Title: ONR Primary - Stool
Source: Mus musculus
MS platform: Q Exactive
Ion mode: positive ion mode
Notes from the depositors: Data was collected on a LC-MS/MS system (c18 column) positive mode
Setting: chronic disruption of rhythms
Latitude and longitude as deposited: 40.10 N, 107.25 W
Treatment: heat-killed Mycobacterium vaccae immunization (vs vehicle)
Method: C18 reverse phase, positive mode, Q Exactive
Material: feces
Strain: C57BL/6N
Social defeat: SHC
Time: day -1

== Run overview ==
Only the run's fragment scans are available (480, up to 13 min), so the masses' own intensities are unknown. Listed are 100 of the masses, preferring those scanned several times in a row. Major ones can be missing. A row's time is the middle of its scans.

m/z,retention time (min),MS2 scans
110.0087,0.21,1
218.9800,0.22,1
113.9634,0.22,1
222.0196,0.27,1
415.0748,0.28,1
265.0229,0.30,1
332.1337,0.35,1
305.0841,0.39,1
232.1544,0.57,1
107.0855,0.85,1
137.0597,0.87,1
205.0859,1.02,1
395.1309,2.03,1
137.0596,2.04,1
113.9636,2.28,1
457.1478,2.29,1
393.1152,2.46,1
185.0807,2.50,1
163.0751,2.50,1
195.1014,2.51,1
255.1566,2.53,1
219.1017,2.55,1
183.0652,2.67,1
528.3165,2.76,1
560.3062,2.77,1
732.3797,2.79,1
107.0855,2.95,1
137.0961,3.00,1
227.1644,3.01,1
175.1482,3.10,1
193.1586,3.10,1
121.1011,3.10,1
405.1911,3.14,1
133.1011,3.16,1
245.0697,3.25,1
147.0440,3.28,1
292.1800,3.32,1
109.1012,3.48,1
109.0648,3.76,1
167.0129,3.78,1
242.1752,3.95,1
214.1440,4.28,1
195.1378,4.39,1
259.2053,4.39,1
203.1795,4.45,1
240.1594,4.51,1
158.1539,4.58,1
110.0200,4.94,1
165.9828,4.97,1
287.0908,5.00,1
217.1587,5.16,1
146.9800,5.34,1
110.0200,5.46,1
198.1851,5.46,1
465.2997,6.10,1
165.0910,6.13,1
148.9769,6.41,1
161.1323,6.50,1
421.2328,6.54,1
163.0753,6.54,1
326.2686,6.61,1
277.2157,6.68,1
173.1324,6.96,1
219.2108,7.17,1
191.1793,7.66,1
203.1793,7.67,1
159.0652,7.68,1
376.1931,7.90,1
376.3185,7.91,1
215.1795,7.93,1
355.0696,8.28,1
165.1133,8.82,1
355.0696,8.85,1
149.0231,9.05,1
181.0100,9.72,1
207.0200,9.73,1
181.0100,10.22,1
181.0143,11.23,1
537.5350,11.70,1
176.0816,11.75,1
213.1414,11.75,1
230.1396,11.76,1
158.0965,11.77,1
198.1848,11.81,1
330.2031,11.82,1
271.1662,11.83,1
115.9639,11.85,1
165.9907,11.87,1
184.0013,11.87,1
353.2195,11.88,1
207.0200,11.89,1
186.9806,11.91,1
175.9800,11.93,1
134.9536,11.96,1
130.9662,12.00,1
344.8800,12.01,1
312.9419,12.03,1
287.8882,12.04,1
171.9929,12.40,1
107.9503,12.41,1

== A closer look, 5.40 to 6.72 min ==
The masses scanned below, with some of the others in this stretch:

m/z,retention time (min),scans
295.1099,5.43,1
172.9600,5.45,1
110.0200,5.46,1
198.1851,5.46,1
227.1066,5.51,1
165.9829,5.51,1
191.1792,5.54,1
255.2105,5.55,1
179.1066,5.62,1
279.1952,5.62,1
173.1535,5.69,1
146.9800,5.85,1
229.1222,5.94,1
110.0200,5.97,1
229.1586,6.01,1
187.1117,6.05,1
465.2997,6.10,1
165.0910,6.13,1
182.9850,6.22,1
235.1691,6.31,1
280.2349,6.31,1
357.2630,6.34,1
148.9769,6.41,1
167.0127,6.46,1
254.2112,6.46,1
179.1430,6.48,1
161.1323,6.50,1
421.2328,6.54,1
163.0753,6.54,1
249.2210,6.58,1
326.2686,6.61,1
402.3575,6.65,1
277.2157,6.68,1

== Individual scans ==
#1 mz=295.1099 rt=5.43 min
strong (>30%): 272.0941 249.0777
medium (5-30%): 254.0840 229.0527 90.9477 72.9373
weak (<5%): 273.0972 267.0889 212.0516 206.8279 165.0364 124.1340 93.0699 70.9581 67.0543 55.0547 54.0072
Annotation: Likely iron adduct ion: FeC13H23N2O2+.

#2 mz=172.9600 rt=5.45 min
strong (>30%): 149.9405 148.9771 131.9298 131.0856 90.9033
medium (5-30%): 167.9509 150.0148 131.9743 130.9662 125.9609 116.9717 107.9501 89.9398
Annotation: Likely inorganic or metal-containing ion.

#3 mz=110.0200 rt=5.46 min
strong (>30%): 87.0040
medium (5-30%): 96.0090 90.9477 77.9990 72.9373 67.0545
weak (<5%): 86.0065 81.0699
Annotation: Likely inorganic or metal-containing ion. A better scan would help confirm this.

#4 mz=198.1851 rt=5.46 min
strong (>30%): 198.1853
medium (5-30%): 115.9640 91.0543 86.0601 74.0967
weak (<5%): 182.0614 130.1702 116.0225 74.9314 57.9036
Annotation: Ion C12H24NO+, likely [M+H]+ of C12H23NO; structure open.
Peak formulas, by exact mass: m/z 74.0967 C4H12N+ | m/z 86.0601 C4H8NO+ | m/z 91.0543 C7H7+ | m/z 198.1853 C12H24NO+ (precursor)

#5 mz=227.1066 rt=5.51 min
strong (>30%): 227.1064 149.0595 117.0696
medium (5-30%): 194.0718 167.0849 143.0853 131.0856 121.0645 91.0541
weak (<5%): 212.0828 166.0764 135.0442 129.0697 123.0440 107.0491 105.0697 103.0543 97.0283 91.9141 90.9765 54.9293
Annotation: Ion formula C15H15O2+; adduct and structure open.
Peak formulas, by exact mass: m/z 91.0541 C7H7+ | m/z 97.0283 C5H5O2+ | m/z 103.0543 C8H7+ | m/z 105.0697 C8H9+ | m/z 107.0491 C7H7O+ | m/z 117.0696 C9H9+ | m/z 121.0645 C8H9O+ | m/z 123.0440 C7H7O2+ | m/z 129.0697 C10H9+ (C5H6O2 lost) | m/z 131.0856 C10H11+ (C5H4O2 lost) | m/z 135.0442 C8H7O2+ (C7H8 lost) | m/z 143.0853 C11H11+ (C4H4O2 lost) | m/z 149.0595 C9H9O2+ (C6H6 lost) | m/z 167.0849 C13H11+ (C2H4O2 lost) | m/z 194.0718 C14H10O+• | m/z 227.1064 C15H15O2+ (precursor)

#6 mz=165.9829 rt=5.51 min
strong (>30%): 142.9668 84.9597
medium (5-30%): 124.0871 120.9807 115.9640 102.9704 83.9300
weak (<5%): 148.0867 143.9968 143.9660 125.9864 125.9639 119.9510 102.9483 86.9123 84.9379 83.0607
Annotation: Likely inorganic or metal-containing ion.

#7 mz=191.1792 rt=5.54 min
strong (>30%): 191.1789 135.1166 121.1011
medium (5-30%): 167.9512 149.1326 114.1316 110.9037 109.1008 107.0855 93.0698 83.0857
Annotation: Ion formula C14H23+; adduct and structure open.
Peak formulas, by exact mass: m/z 83.0857 C6H11+ | m/z 93.0698 C7H9+ (C7H14 lost) | m/z 107.0855 C8H11+ (C6H12 lost) | m/z 109.1008 C8H13+ (C6H10 lost) | m/z 121.1011 C9H13+ (C5H10 lost) | m/z 135.1166 C10H15+ (C4H8 lost) | m/z 149.1326 C11H17+ (C3H6 lost) | m/z 191.1789 C14H23+ (precursor)

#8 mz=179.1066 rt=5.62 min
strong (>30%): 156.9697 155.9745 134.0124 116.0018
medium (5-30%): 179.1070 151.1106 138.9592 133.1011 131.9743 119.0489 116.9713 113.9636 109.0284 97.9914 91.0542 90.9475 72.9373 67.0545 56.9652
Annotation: Tentative composition C11H15O2+. This spectrum alone may not be enough to confirm it. Much of the strong signal is not assigned to this ion.

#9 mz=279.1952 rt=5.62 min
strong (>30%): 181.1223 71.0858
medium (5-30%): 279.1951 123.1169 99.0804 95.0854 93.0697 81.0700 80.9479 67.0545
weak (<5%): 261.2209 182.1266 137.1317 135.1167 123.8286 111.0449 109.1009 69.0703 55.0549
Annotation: Ion formula C17H27O3+; adduct and structure open.
Peak formulas, by exact mass: m/z 67.0545 C5H7+ | m/z 71.0858 C5H11+ | m/z 81.0700 C6H9+ | m/z 93.0697 C7H9+ | m/z 95.0854 C7H11+ | m/z 99.0804 C6H11O+ | m/z 123.1169 C9H15+ | m/z 181.1223 C11H17O2+ (C6H10O lost) | m/z 279.1951 C17H27O3+ (precursor)

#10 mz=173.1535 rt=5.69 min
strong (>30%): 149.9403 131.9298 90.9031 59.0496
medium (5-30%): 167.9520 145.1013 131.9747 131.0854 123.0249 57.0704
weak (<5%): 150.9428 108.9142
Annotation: Tentative composition C10H21O2+. This spectrum alone may not be enough to confirm it. Much of the strong signal is not assigned to this ion.

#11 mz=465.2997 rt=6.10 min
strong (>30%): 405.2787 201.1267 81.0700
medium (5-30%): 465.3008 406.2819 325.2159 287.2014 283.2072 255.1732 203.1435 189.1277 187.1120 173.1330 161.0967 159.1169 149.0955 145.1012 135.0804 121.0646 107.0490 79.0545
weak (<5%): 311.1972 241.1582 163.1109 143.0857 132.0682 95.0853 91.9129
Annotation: Tentative composition C30H41O4+.
Peak formulas, by exact mass: m/z 79.0545 C6H7+ | m/z 81.0700 C6H9+ | m/z 95.0853 C7H11+ | m/z 107.0490 C7H7O+ | m/z 121.0646 C8H9O+ | m/z 135.0804 C9H11O+ | m/z 143.0857 C11H11+ | m/z 145.1012 C11H13+ | m/z 149.0955 C10H13O+ | m/z 159.1169 C12H15+ | m/z 161.0967 C11H13O+ | m/z 163.1109 C11H15O+ | m/z 173.1330 C13H17+ | m/z 187.1120 C13H15O+ | m/z 189.1277 C13H17O+ | m/z 201.1267 C14H17O+ | m/z 203.1435 C14H19O+ | m/z 241.1582 C17H21O+ | m/z 287.2014 C19H27O2+ | m/z 325.2159 C22H29O2+ | m/z 405.2787 C28H37O2+ (C2H4O2 lost) | m/z 465.3008 C30H41O4+ (precursor)

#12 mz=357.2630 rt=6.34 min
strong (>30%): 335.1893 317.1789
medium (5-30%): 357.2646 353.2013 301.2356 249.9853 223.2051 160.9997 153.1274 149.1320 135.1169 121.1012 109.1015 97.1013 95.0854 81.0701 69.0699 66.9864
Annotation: Tentative composition C20H37O5+. This ion alone may not settle the call. Much of the strong signal is not assigned to this ion.

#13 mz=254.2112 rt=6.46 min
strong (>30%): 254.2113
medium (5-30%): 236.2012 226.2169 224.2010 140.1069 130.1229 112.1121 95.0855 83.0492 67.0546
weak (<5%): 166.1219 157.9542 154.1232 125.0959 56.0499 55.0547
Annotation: Ion formula C15H28NO2+; adduct and structure open.
Peak formulas, by exact mass: m/z 55.0547 C4H7+ | m/z 56.0499 C3H6N+ | m/z 67.0546 C5H7+ | m/z 83.0492 C5H7O+ | m/z 95.0855 C7H11+ | m/z 112.1121 C7H14N+ | m/z 125.0959 C8H13O+ | m/z 130.1229 C7H16NO+ | m/z 140.1069 C8H14NO+ | m/z 154.1232 C9H16NO+ | m/z 166.1219 C10H16NO+ (C5H12O lost) | m/z 224.2010 C14H26NO+ (CH2O lost) | m/z 226.2169 C14H28NO+ (CO lost) | m/z 236.2012 C15H26NO+ (H2O lost) | m/z 254.2113 C15H28NO2+ (precursor)

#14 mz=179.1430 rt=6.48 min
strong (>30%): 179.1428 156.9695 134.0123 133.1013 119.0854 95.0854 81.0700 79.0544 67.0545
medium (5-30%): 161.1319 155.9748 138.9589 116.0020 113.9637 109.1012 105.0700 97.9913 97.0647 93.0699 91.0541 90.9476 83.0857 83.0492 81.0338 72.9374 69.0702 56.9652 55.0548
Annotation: Ion formula C12H19O+; adduct and structure open.
Peak formulas, by exact mass: m/z 55.0548 C4H7+ | m/z 67.0545 C5H7+ | m/z 69.0702 C5H9+ | m/z 79.0544 C6H7+ | m/z 81.0338 C5H5O+ (C7H14 lost) | m/z 81.0700 C6H9+ (C6H10O lost) | m/z 83.0492 C5H7O+ (C7H12 lost) | m/z 83.0857 C6H11+ (C6H8O lost) | m/z 91.0541 C7H7+ (C5H12O lost) | m/z 93.0699 C7H9+ (C5H10O lost) | m/z 95.0854 C7H11+ (C5H8O lost) | m/z 97.0647 C6H9O+ (C6H10 lost) | m/z 105.0700 C8H9+ (C4H10O lost) | m/z 109.1012 C8H13+ (C4H6O lost) | m/z 119.0854 C9H11+ (C3H8O lost) | m/z 133.1013 C10H13+ (C2H6O lost) | m/z 161.1319 C12H17+ (H2O lost) | m/z 179.1428 C12H19O+ (precursor)

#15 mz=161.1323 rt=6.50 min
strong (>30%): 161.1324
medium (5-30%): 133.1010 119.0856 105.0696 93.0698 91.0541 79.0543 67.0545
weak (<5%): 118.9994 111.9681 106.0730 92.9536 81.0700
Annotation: Ion formula C12H17+; adduct and structure open.
Peak formulas, by exact mass: m/z 67.0545 C5H7+ (C7H10 lost) | m/z 79.0543 C6H7+ (C6H10 lost) | m/z 81.0700 C6H9+ (C6H8 lost) | m/z 91.0541 C7H7+ (C5H10 lost) | m/z 93.0698 C7H9+ (C5H8 lost) | m/z 105.0696 C8H9+ (C4H8 lost) | m/z 119.0856 C9H11+ (C3H6 lost) | m/z 133.1010 C10H13+ (C2H4 lost) | m/z 161.1324 C12H17+ (precursor)

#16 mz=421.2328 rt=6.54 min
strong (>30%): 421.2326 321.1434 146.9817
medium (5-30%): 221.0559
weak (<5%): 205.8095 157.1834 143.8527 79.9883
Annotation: Ion C18H39NaO7P+, likely [M+Na]+ of C18H39O7P; structure open.
Structure candidates for C18H39O7P [M+Na]+, most likely first: Tri(butoxyethyl)phosphate, CCCCOCCOP(=O)(OCCOCCCC)OCCOCCCC 0.17 | none of these 0.83
Peak formulas, by exact mass: m/z 146.9817 C2H5NaO4P+ | m/z 221.0559 C6H15NaO5P+ | m/z 321.1434 C12H27NaO6P+ | m/z 421.2326 C18H39NaO7P+ (precursor)

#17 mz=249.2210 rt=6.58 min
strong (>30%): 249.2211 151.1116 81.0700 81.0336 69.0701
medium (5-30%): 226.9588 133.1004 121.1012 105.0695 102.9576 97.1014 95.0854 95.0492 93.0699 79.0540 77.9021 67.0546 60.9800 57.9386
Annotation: Ion formula C17H29O+; adduct and structure open.
Peak formulas, by exact mass: m/z 67.0546 C5H7+ | m/z 69.0701 C5H9+ | m/z 79.0540 C6H7+ | m/z 81.0336 C5H5O+ | m/z 81.0700 C6H9+ | m/z 93.0699 C7H9+ | m/z 95.0492 C6H7O+ | m/z 95.0854 C7H11+ | m/z 97.1014 C7H13+ | m/z 105.0695 C8H9+ | m/z 121.1012 C9H13+ | m/z 133.1004 C10H13+ | m/z 151.1116 C10H15O+ (C7H14 lost) | m/z 249.2211 C17H29O+ (precursor)

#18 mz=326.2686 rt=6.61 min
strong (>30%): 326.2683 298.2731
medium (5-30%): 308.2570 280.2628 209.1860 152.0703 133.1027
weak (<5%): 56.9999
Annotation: Ion formula C19H36NO3+; adduct and structure open.
Peak formulas, by exact mass: m/z 152.0703 C8H10NO2+ | m/z 280.2628 C18H34NO+ (CH2O2 lost) | m/z 298.2731 C18H36NO2+ (CO lost) | m/z 326.2683 C19H36NO3+ (precursor)

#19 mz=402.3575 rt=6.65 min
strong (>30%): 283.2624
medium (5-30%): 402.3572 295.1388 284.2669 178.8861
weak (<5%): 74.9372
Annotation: Ion formula C23H48NO4+; adduct and structure open.
Peak formulas, by exact mass: m/z 283.2624 C18H35O2+ | m/z 402.3572 C23H48NO4+ (precursor)

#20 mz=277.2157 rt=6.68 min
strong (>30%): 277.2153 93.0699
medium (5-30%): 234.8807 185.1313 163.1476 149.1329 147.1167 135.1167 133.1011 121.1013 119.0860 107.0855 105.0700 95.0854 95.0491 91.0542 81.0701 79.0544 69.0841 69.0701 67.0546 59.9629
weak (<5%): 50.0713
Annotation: Likely the lipid FA 18:3;O (C18H30O3, [M+H-H2O]+).
Peak formulas, by exact mass: m/z 67.0546 C5H7+ | m/z 69.0701 C5H9+ | m/z 79.0544 C6H7+ | m/z 81.0701 C6H9+ | m/z 91.0542 C7H7+ | m/z 93.0699 C7H9+ | m/z 95.0491 C6H7O+ | m/z 95.0854 C7H11+ | m/z 105.0700 C8H9+ | m/z 107.0855 C8H11+ | m/z 119.0860 C9H11+ | m/z 121.1013 C9H13+ | m/z 133.1011 C10H13+ | m/z 135.1167 C10H15+ | m/z 147.1167 C11H15+ | m/z 149.1329 C11H17+ | m/z 163.1476 C12H19+ | m/z 277.2153 C18H29O2+ (precursor)

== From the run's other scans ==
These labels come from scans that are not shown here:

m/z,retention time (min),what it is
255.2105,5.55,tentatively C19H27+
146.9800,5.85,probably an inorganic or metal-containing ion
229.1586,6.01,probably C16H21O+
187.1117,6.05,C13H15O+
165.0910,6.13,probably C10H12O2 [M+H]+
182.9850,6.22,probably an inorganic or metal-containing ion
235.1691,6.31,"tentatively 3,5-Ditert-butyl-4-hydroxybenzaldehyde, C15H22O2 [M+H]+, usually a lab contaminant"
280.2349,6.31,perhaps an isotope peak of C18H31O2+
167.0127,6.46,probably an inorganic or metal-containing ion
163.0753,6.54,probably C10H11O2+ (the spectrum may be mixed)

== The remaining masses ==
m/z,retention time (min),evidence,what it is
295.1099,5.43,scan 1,probably an iron adduct ion
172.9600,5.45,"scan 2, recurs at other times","probably an inorganic or metal-containing ion (perhaps background, or a peak's tail)"
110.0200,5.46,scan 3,probably an inorganic or metal-containing ion
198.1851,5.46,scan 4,probably C12H23NO [M+H]+
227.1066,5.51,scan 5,C15H15O2+
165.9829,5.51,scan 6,probably an inorganic or metal-containing ion
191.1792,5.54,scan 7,C14H23+
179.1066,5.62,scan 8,tentatively C11H15O2+ (the spectrum may be mixed)
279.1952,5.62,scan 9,C17H27O3+
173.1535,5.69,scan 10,tentatively C10H21O2+ (the spectrum may be mixed)
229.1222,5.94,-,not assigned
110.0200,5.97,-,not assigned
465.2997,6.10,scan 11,tentatively C30H41O4+
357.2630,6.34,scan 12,tentatively C20H37O5+ (the spectrum may be mixed)
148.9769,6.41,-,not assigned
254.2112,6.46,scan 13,C15H28NO2+
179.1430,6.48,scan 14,C12H19O+
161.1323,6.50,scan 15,C12H17+
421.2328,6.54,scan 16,probably C18H39O7P [M+Na]+
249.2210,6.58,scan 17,C17H29O+
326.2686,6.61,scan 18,C19H36NO3+
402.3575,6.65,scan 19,C23H48NO4+
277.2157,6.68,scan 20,"likely FA 18:3;O, C18H30O3 [M+H-H2O]+"